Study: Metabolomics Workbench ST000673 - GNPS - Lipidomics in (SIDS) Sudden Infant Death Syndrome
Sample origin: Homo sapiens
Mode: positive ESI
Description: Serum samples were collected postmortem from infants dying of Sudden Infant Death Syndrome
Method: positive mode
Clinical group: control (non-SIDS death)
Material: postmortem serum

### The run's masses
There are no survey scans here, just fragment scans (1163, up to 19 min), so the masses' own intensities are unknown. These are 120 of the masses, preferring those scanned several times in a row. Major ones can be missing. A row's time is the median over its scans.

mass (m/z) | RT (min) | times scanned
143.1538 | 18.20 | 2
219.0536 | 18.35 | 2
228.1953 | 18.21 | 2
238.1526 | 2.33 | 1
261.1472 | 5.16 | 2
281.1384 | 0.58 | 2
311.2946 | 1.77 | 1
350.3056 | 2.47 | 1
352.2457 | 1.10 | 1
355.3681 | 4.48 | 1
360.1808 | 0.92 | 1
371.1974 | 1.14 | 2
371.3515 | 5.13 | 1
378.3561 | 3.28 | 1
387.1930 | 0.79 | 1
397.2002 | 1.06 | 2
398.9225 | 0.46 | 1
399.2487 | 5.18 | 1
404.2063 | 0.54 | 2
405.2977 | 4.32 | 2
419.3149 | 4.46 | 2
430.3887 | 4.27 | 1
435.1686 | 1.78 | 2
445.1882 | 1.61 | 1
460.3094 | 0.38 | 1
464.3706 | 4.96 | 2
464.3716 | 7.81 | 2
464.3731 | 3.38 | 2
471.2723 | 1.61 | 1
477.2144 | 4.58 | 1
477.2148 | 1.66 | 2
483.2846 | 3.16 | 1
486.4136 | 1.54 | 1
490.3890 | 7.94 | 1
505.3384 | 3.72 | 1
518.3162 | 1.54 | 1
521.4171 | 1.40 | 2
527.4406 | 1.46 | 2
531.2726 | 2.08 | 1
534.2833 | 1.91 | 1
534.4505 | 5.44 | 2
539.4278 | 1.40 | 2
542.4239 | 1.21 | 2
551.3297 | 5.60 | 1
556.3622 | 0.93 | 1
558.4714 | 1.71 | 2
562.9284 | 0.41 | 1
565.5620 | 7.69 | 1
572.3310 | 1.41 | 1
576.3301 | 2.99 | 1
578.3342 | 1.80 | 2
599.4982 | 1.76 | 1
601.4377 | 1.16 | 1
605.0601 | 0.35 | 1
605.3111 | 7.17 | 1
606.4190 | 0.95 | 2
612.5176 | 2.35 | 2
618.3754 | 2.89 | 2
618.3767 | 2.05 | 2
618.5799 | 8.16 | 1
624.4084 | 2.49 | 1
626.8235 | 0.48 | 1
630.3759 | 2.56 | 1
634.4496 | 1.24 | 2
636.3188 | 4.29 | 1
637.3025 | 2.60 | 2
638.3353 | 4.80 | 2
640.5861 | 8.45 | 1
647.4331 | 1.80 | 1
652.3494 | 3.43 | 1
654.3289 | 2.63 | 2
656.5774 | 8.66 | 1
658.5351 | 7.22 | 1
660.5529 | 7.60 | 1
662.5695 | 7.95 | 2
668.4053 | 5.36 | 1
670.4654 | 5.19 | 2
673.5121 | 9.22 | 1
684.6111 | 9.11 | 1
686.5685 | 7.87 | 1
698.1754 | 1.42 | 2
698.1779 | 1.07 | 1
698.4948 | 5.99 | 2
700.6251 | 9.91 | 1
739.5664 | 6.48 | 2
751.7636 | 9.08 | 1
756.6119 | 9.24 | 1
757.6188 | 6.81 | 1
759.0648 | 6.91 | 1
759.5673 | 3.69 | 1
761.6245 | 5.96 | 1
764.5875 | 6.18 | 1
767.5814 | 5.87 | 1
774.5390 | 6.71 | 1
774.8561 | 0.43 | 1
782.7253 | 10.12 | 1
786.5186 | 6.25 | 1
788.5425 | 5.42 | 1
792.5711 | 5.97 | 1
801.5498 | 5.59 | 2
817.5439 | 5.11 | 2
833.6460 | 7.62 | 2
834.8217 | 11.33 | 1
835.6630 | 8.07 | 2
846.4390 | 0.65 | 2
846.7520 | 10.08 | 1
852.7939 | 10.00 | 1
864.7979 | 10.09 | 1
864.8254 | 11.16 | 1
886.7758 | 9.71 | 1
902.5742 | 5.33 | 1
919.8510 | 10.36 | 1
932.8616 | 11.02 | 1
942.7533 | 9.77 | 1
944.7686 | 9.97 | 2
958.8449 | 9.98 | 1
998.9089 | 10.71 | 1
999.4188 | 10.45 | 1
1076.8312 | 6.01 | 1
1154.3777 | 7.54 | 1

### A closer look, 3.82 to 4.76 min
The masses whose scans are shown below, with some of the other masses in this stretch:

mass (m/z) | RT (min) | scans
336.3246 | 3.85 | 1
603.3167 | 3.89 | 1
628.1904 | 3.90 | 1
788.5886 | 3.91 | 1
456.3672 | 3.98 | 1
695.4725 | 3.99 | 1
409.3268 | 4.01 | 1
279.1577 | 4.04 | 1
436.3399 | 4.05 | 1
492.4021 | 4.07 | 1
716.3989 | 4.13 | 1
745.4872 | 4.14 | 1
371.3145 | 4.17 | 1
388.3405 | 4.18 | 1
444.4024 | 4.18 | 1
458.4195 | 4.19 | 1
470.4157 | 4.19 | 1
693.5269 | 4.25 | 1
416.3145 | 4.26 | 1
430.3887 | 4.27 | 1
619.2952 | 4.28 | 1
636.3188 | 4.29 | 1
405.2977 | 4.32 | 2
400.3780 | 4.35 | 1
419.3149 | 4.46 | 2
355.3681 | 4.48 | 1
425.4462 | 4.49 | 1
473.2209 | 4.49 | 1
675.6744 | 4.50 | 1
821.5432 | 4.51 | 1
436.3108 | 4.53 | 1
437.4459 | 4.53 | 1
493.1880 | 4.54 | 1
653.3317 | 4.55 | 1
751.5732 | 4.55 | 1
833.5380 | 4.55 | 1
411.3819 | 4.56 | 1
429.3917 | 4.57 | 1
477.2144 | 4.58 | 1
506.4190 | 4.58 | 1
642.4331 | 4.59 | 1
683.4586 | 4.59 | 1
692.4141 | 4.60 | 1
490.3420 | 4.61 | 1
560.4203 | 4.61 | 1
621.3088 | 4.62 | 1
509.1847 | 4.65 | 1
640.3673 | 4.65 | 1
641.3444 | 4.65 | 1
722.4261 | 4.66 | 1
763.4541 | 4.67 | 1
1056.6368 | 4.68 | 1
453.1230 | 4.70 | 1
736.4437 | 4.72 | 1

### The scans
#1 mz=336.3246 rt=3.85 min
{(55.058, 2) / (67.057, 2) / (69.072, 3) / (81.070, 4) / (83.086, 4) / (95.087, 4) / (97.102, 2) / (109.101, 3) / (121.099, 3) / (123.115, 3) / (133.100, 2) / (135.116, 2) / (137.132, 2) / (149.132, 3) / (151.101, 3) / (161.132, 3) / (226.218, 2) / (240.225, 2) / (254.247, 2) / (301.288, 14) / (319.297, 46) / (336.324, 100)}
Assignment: Ion formula C22H42NO+; adduct and structure open.
Fragment ions: 81.070 = C6H9+ | 83.086 = C6H11+ | 95.087 = C7H11+ | 97.102 = C7H13+ | 109.101 = C8H13+ | 133.100 = C10H13+ | 135.116 = C10H15+ | 149.132 = C11H17+ (C11H25NO lost) | 161.132 = C12H17+ | 226.218 = C14H28NO+ (C8H14 lost) | 254.247 = C16H32NO+ (C6H10 lost) | 301.288 = C22H37+ (H2O + NH3 lost) | 319.297 = C22H39O+ (NH3 lost) | 336.324 = precursor

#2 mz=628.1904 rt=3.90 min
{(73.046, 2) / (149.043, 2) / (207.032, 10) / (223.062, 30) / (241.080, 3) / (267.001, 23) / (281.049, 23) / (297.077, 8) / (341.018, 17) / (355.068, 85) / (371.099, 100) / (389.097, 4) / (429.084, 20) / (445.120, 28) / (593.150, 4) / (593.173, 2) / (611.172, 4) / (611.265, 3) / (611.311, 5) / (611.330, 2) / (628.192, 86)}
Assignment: No formula scored well. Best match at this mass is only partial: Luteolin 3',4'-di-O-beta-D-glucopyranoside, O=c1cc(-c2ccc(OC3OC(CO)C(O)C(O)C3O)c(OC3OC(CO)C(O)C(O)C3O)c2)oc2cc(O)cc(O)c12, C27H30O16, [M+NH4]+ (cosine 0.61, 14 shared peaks).

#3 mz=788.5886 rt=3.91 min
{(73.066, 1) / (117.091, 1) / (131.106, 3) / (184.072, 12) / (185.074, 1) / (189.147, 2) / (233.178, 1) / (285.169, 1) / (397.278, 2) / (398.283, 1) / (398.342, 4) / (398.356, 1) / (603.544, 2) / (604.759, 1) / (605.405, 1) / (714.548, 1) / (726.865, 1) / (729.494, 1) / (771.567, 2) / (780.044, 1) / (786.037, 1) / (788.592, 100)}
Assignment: Losses from the precursor: NH3 to 771.567. Low-mass fragments fit 73.066 C4H9O+. No formula scored well. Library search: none.

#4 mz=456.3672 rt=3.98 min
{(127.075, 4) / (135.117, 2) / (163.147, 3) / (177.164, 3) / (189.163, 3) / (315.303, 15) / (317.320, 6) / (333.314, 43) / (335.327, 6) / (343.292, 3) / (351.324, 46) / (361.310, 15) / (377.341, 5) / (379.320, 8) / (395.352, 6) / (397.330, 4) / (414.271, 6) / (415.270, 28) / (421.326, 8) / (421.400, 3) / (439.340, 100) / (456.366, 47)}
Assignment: Ion formula C26H50NO5+; adduct and structure open.
Fragment ions: 127.075 = C7H11O2+ | 315.303 = C23H39+ | 317.320 = C23H41+ (C3H9NO5 lost) | 333.314 = C23H41O+ (C3H9NO4 lost) | 351.324 = C23H43O2+ (C3H7NO3 lost) | 361.310 = C24H41O2+ | 377.341 = C25H45O2+ (CH5NO3 lost) | 379.320 = C24H43O3+ (C2H7NO2 lost) | 395.352 = C25H47O3+ (CH3NO2 lost) | 439.340 = C26H47O5+ (NH3 lost) | 456.366 = precursor

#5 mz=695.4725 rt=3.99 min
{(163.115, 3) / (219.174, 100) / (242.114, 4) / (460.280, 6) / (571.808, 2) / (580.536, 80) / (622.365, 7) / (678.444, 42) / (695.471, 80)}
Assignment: Best ion formula, uncertain: C40H63N4O6+.
Fragment ions: 219.174 = C15H23O+ | 242.114 = C10H16N3O4+ | 460.280 = C25H38N3O5+ | 678.444 = C40H60N3O6+ (NH3 lost) | 695.471 = precursor

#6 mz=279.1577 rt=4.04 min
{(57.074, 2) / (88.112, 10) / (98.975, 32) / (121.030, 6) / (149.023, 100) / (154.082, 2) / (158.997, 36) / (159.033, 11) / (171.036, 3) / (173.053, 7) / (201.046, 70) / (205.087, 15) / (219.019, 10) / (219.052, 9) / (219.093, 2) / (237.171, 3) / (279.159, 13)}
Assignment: Best ion formula, uncertain: C16H23O4+. May be an in-source fragment.

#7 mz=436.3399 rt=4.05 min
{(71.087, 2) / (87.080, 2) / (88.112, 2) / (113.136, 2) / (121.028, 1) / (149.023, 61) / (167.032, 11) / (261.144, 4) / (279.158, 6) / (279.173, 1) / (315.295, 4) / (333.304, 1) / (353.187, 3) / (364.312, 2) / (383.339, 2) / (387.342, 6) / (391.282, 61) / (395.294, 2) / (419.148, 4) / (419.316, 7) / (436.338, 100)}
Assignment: Likely formula C26H42O4 ([M+NH4]+, ion C26H46NO4+). Likely class: Benzene and substituted derivatives.
Fragment ions: 149.023 = C8H5O3+ | 279.158 = C16H23O4+ (C10H23N lost) | 391.282 = C24H39O4+ (C2H7N lost) | 419.316 = C26H43O4+ (NH3 lost) | 436.338 = precursor

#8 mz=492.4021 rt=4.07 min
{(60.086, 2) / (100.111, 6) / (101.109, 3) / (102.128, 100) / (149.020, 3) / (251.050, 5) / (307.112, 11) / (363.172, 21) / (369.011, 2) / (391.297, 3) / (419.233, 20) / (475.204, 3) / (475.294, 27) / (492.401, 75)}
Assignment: Best ion formula, uncertain: C30H54NO4+. This scan alone may not settle the call.

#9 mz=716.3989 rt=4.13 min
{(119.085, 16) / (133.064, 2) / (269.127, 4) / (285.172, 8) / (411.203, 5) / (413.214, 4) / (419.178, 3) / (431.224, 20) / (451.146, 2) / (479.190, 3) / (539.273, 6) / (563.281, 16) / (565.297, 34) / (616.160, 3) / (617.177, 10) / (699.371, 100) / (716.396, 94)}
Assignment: Losses from the precursor: NH3 to 699.371. Low-mass fragments fit 119.085 C9H11+. No formula scored well. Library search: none.

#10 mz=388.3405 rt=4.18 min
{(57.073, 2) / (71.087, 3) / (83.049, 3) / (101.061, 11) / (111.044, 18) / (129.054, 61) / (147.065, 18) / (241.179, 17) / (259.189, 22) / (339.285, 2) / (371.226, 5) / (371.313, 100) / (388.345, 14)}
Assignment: Ion formula C22H46NO4+; adduct and structure open.
Fragment ions: 101.061 = C5H9O2+ | 111.044 = C6H7O2+ | 129.054 = C6H9O3+ | 147.065 = C6H11O4+ | 259.189 = C14H27O4+ (C8H19N lost) | 371.313 = C22H43O4+ (NH3 lost) | 388.345 = precursor

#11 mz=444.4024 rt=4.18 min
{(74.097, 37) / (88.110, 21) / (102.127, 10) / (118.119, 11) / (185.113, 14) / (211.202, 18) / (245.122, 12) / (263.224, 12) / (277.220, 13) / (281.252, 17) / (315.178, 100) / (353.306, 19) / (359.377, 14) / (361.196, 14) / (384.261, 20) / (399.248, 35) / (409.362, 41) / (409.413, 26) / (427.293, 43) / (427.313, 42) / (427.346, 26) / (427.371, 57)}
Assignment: Low-mass fragments fit 102.127 C6H16N+, 74.097 C4H12N+. No formula scored well. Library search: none.

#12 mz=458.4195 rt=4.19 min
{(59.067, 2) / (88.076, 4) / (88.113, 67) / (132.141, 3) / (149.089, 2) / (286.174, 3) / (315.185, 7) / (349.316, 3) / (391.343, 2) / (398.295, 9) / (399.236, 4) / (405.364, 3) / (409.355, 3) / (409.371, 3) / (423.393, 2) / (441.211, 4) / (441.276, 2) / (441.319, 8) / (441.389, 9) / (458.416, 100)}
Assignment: Low-mass fragments fit 88.113 C5H14N+, 88.076 C4H10NO+. Candidate ion formulas, none certain: C27H56NO4+ 0.26. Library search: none.

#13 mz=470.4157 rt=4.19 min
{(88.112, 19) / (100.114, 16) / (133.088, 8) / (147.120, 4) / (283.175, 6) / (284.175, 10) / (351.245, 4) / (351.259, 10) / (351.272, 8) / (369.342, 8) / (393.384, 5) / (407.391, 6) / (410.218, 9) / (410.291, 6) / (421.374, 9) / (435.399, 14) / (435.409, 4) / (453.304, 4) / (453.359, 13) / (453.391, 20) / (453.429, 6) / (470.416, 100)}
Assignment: Losses from the precursor: NH3 to 453.391. Low-mass fragments fit 88.112 C5H14N+. No formula scored well. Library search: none.

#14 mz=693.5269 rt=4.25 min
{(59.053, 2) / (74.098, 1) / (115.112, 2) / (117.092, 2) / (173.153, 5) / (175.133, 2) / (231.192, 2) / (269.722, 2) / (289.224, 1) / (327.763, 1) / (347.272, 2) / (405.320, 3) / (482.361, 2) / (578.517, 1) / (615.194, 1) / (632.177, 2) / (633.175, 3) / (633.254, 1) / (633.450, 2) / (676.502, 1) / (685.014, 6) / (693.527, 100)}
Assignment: Losses from the precursor: NH3 to 676.502. Low-mass fragments fit 117.092 C6H13O2+. No formula scored well. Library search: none.

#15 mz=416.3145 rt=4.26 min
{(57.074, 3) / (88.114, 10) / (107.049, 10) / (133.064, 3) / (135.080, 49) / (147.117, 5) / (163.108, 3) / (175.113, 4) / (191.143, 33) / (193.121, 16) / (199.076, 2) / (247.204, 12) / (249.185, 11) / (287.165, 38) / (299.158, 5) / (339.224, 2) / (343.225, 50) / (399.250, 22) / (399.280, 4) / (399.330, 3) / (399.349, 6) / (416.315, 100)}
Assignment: Ion formula C26H42NO3+; adduct and structure open. Likely class: Benzene and substituted derivatives.
Fragment ions: 107.049 = C7H7O+ | 133.064 = C9H9O+ | 135.080 = C9H11O+ | 147.117 = C11H15+ | 191.143 = C13H19O+ | 193.121 = C12H17O2+ | 199.076 = C13H11O2+ | 247.204 = C17H27O+ (C9H15NO2 lost) | 249.185 = C16H25O2+ (C10H17NO lost) | 287.165 = C18H23O3+ (C8H19N lost) | 343.225 = C22H31O3+ (C4H11N lost) | 416.315 = precursor
Structure candidates for C26H38O3 [M+NH4]+, most likely first: CC(C)(C)c1ccc(OCCCOCCCOc2ccc(C(C)(C)C)cc2)cc1 (in silico) (0.11) | something else (0.89)

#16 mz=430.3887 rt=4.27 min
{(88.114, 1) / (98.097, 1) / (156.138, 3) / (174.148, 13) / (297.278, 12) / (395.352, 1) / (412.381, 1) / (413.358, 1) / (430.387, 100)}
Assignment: Likely formula C25H51NO4 ([M+H]+, ion C25H52NO4+). Likely class: Fatty Acyls.
Fragment ions: 98.097 = C6H12N+ | 156.138 = C9H18NO+ | 174.148 = C9H20NO2+ | 297.278 = C19H37O2+ (C6H15NO2 lost) | 395.352 = C25H47O3+ (H2O + NH3 lost) | 412.381 = C25H50NO3+ (H2O lost) | 430.387 = precursor
Structure candidates for C25H51NO4 [M+H]+, most likely first: CCCCCCCCCCCCCCCC(=O)OC(C)CN(CC(C)O)CC(C)O (in silico) (0.17) | something else (0.83)

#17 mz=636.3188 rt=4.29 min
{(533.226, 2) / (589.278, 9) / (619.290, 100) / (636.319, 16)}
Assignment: No formula scored well. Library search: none.

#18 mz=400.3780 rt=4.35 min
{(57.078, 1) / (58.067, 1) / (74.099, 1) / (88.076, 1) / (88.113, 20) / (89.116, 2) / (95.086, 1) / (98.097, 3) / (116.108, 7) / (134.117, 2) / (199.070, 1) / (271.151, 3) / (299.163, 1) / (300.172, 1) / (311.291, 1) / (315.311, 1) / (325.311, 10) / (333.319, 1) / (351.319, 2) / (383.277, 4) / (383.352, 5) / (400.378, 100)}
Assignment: Likely formula C24H49NO3 ([M+H]+, ion C24H50NO3+). Likely class: Fatty Acyls.
Fragment ions: 88.076 = C4H10NO+ | 88.113 = C5H14N+ | 95.086 = C7H11+ | 98.097 = C6H12N+ | 116.108 = C6H14NO+ | 134.117 = C6H16NO2+ | 325.311 = C21H41O2+ (C3H9NO lost) | 383.352 = C24H47O3+ (NH3 lost) | 400.378 = precursor
Structure candidates for C24H49NO3 [M+H]+, most likely first: N,N-bis(3-hydroxypropyl)octadecanamide, CCCCCCCCCCCCCCCCCC(=O)N(CCCO)CCCO (0.10) | N,N-bis(2-hydroxypropyl)octadecanamide, CCCCCCCCCCCCCCCCCC(=O)N(CC(C)O)CC(C)O (0.04) | something else (0.86)

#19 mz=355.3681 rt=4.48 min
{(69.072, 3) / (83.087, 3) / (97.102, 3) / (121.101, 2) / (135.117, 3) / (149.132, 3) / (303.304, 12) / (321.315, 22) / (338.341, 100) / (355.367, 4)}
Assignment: Best ion formula, uncertain: C22H47N2O+.
Fragment ions: 338.341 = C22H44NO+ (NH3 lost) | 355.367 = precursor

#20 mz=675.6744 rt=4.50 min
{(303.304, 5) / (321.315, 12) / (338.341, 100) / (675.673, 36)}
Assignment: Ion formula C44H87N2O2+; adduct and structure open. Likely class: Fatty Acyls.
Fragment ions: 303.304 = C22H39+ | 321.315 = C22H41O+ | 338.341 = C22H44NO+ | 675.673 = precursor

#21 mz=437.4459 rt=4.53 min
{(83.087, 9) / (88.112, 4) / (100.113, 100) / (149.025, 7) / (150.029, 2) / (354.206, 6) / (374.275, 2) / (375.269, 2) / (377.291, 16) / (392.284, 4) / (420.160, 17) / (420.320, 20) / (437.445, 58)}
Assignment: Likely formula C28H56N2O ([M+H]+, ion C28H57N2O+).
Fragment ions: 100.113 = C6H14N+ | 437.445 = precursor

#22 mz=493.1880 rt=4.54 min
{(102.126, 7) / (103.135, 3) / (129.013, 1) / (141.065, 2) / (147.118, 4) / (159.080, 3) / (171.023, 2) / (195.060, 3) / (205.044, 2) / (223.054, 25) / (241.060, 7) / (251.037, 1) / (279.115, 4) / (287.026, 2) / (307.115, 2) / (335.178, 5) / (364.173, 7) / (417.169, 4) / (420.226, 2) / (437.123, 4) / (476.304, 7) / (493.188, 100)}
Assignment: [M+H]+ of C25H34O6P2; a weak lead is CC(C)(C)c1ccccc1OP1OCC2(CO1)COP(Oc1ccccc1C(C)(C)C)OC2 or something close to it.
Fragment ions: 147.118 = C11H15+ | 159.080 = C11H11O+ | 335.178 = C19H28O3P+ (C6H7O3P lost) | 493.188 = precursor
Structure candidates for C25H34O6P2 [M+H]+, most likely first: CC(C)(C)c1ccccc1OP1OCC2(CO1)COP(Oc1ccccc1C(C)(C)C)OC2 (0.23) | CC(C)(C)c1ccc(OP2OCC3(COP(Oc4ccccc4)OC3)CO2)c(C(C)(C)C)c1 (in silico) (0.13) | something else (0.64)

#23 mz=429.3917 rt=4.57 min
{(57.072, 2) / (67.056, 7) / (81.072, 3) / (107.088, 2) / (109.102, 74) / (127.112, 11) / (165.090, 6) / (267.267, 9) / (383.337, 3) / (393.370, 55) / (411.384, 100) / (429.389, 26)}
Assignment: Likely formula C26H52O4 ([M+H]+, ion C26H53O4+). Likely class: Fatty Acyls.
Fragment ions: 109.102 = C8H13+ | 127.112 = C8H15O+ | 267.267 = C18H35O+ (C8H18O3 lost) | 393.370 = C26H49O2+ (2 H2O lost) | 411.384 = C26H51O3+ (H2O lost) | 429.389 = precursor

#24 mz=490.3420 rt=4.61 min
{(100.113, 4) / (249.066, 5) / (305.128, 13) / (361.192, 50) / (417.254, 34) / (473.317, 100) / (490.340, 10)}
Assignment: Best ion formula, uncertain: C29H49NO3P+.
Fragment ions: 249.066 = C13H14O3P+ | 305.128 = C17H22O3P+ (C12H27N lost) | 361.192 = C21H30O3P+ (C8H19N lost) | 417.254 = C25H38O3P+ (C4H11N lost) | 473.317 = C29H46O3P+ (NH3 lost) | 490.340 = precursor

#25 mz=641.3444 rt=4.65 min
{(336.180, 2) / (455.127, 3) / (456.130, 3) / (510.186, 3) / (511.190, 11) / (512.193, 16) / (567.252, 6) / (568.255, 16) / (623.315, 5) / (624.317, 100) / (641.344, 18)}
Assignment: Losses from the precursor: NH3 to 624.317. Candidate ion formulas, none certain: C39H46N4NaO3+ 0.10. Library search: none.

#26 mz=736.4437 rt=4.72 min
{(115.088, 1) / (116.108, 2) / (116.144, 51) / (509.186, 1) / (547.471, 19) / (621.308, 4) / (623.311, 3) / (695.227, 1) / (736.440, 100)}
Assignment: Low-mass fragments fit 116.144 C7H18N+. Candidate ion formulas, none certain: C36H66NO14+ 0.09. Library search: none.

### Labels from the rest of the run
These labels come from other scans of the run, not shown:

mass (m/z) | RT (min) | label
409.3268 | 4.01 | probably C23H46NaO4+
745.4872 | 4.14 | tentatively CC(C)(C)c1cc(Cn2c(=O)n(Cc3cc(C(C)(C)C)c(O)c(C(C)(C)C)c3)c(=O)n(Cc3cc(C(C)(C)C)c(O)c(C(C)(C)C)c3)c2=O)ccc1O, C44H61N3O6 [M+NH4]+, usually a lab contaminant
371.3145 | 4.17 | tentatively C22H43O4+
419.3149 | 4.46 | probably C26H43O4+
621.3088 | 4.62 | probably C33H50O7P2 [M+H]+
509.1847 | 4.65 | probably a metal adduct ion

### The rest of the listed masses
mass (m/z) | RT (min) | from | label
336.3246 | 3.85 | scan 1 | C22H42NO+
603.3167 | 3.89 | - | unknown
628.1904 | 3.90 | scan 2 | unknown
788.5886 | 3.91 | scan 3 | unknown
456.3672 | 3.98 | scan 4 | C26H50NO5+
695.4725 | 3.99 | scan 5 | tentatively C40H63N4O6+
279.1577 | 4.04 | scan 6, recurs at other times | tentatively C16H23O4+ (perhaps background, or a peak's tail)
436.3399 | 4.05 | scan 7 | probably C26H42O4 [M+NH4]+
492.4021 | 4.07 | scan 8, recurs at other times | tentatively C30H54NO4+ (perhaps background, or a peak's tail)
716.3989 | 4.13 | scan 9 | unknown
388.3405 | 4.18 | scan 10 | C22H46NO4+
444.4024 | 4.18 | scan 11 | unknown
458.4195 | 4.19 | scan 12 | unknown
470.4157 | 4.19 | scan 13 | unknown
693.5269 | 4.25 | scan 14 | unknown
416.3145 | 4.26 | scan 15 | C26H42NO3+
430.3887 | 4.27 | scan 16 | probably C25H51NO4 [M+H]+
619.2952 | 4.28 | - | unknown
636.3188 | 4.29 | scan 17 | unknown
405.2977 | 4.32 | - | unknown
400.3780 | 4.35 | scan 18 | probably C24H49NO3 [M+H]+
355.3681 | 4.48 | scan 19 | tentatively C22H47N2O+
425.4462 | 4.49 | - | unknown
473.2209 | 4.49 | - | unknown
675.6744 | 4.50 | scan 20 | C44H87N2O2+
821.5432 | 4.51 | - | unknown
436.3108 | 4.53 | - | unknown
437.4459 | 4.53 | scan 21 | probably C28H56N2O [M+H]+
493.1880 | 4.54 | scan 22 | tentatively CC(C)(C)c1ccccc1OP1OCC2(CO1)COP(Oc1ccccc1C(C)(C)C)OC2 or an isomer, C25H34O6P2 [M+H]+, usually a lab contaminant
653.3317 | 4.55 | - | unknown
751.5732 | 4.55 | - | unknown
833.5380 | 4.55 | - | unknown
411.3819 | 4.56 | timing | probably [M+H-H2O]+ of the molecule that gives 429.3917 (C26H52O4)
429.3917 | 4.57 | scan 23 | probably C26H52O4 [M+H]+
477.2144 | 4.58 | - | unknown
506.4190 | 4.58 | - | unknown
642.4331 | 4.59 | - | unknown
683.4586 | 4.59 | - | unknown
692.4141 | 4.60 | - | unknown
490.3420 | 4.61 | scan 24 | tentatively C29H49NO3P+
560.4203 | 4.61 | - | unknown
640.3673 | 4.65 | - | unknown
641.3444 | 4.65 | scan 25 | unknown
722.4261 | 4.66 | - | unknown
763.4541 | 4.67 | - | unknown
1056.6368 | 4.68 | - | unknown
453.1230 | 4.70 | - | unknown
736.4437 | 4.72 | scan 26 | unknown

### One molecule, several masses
- At 4.57 min, 2 masses probably come from one molecule, C26H52O4: 429.3917 [M+H]+ and 411.3819 [M+H-H2O]+.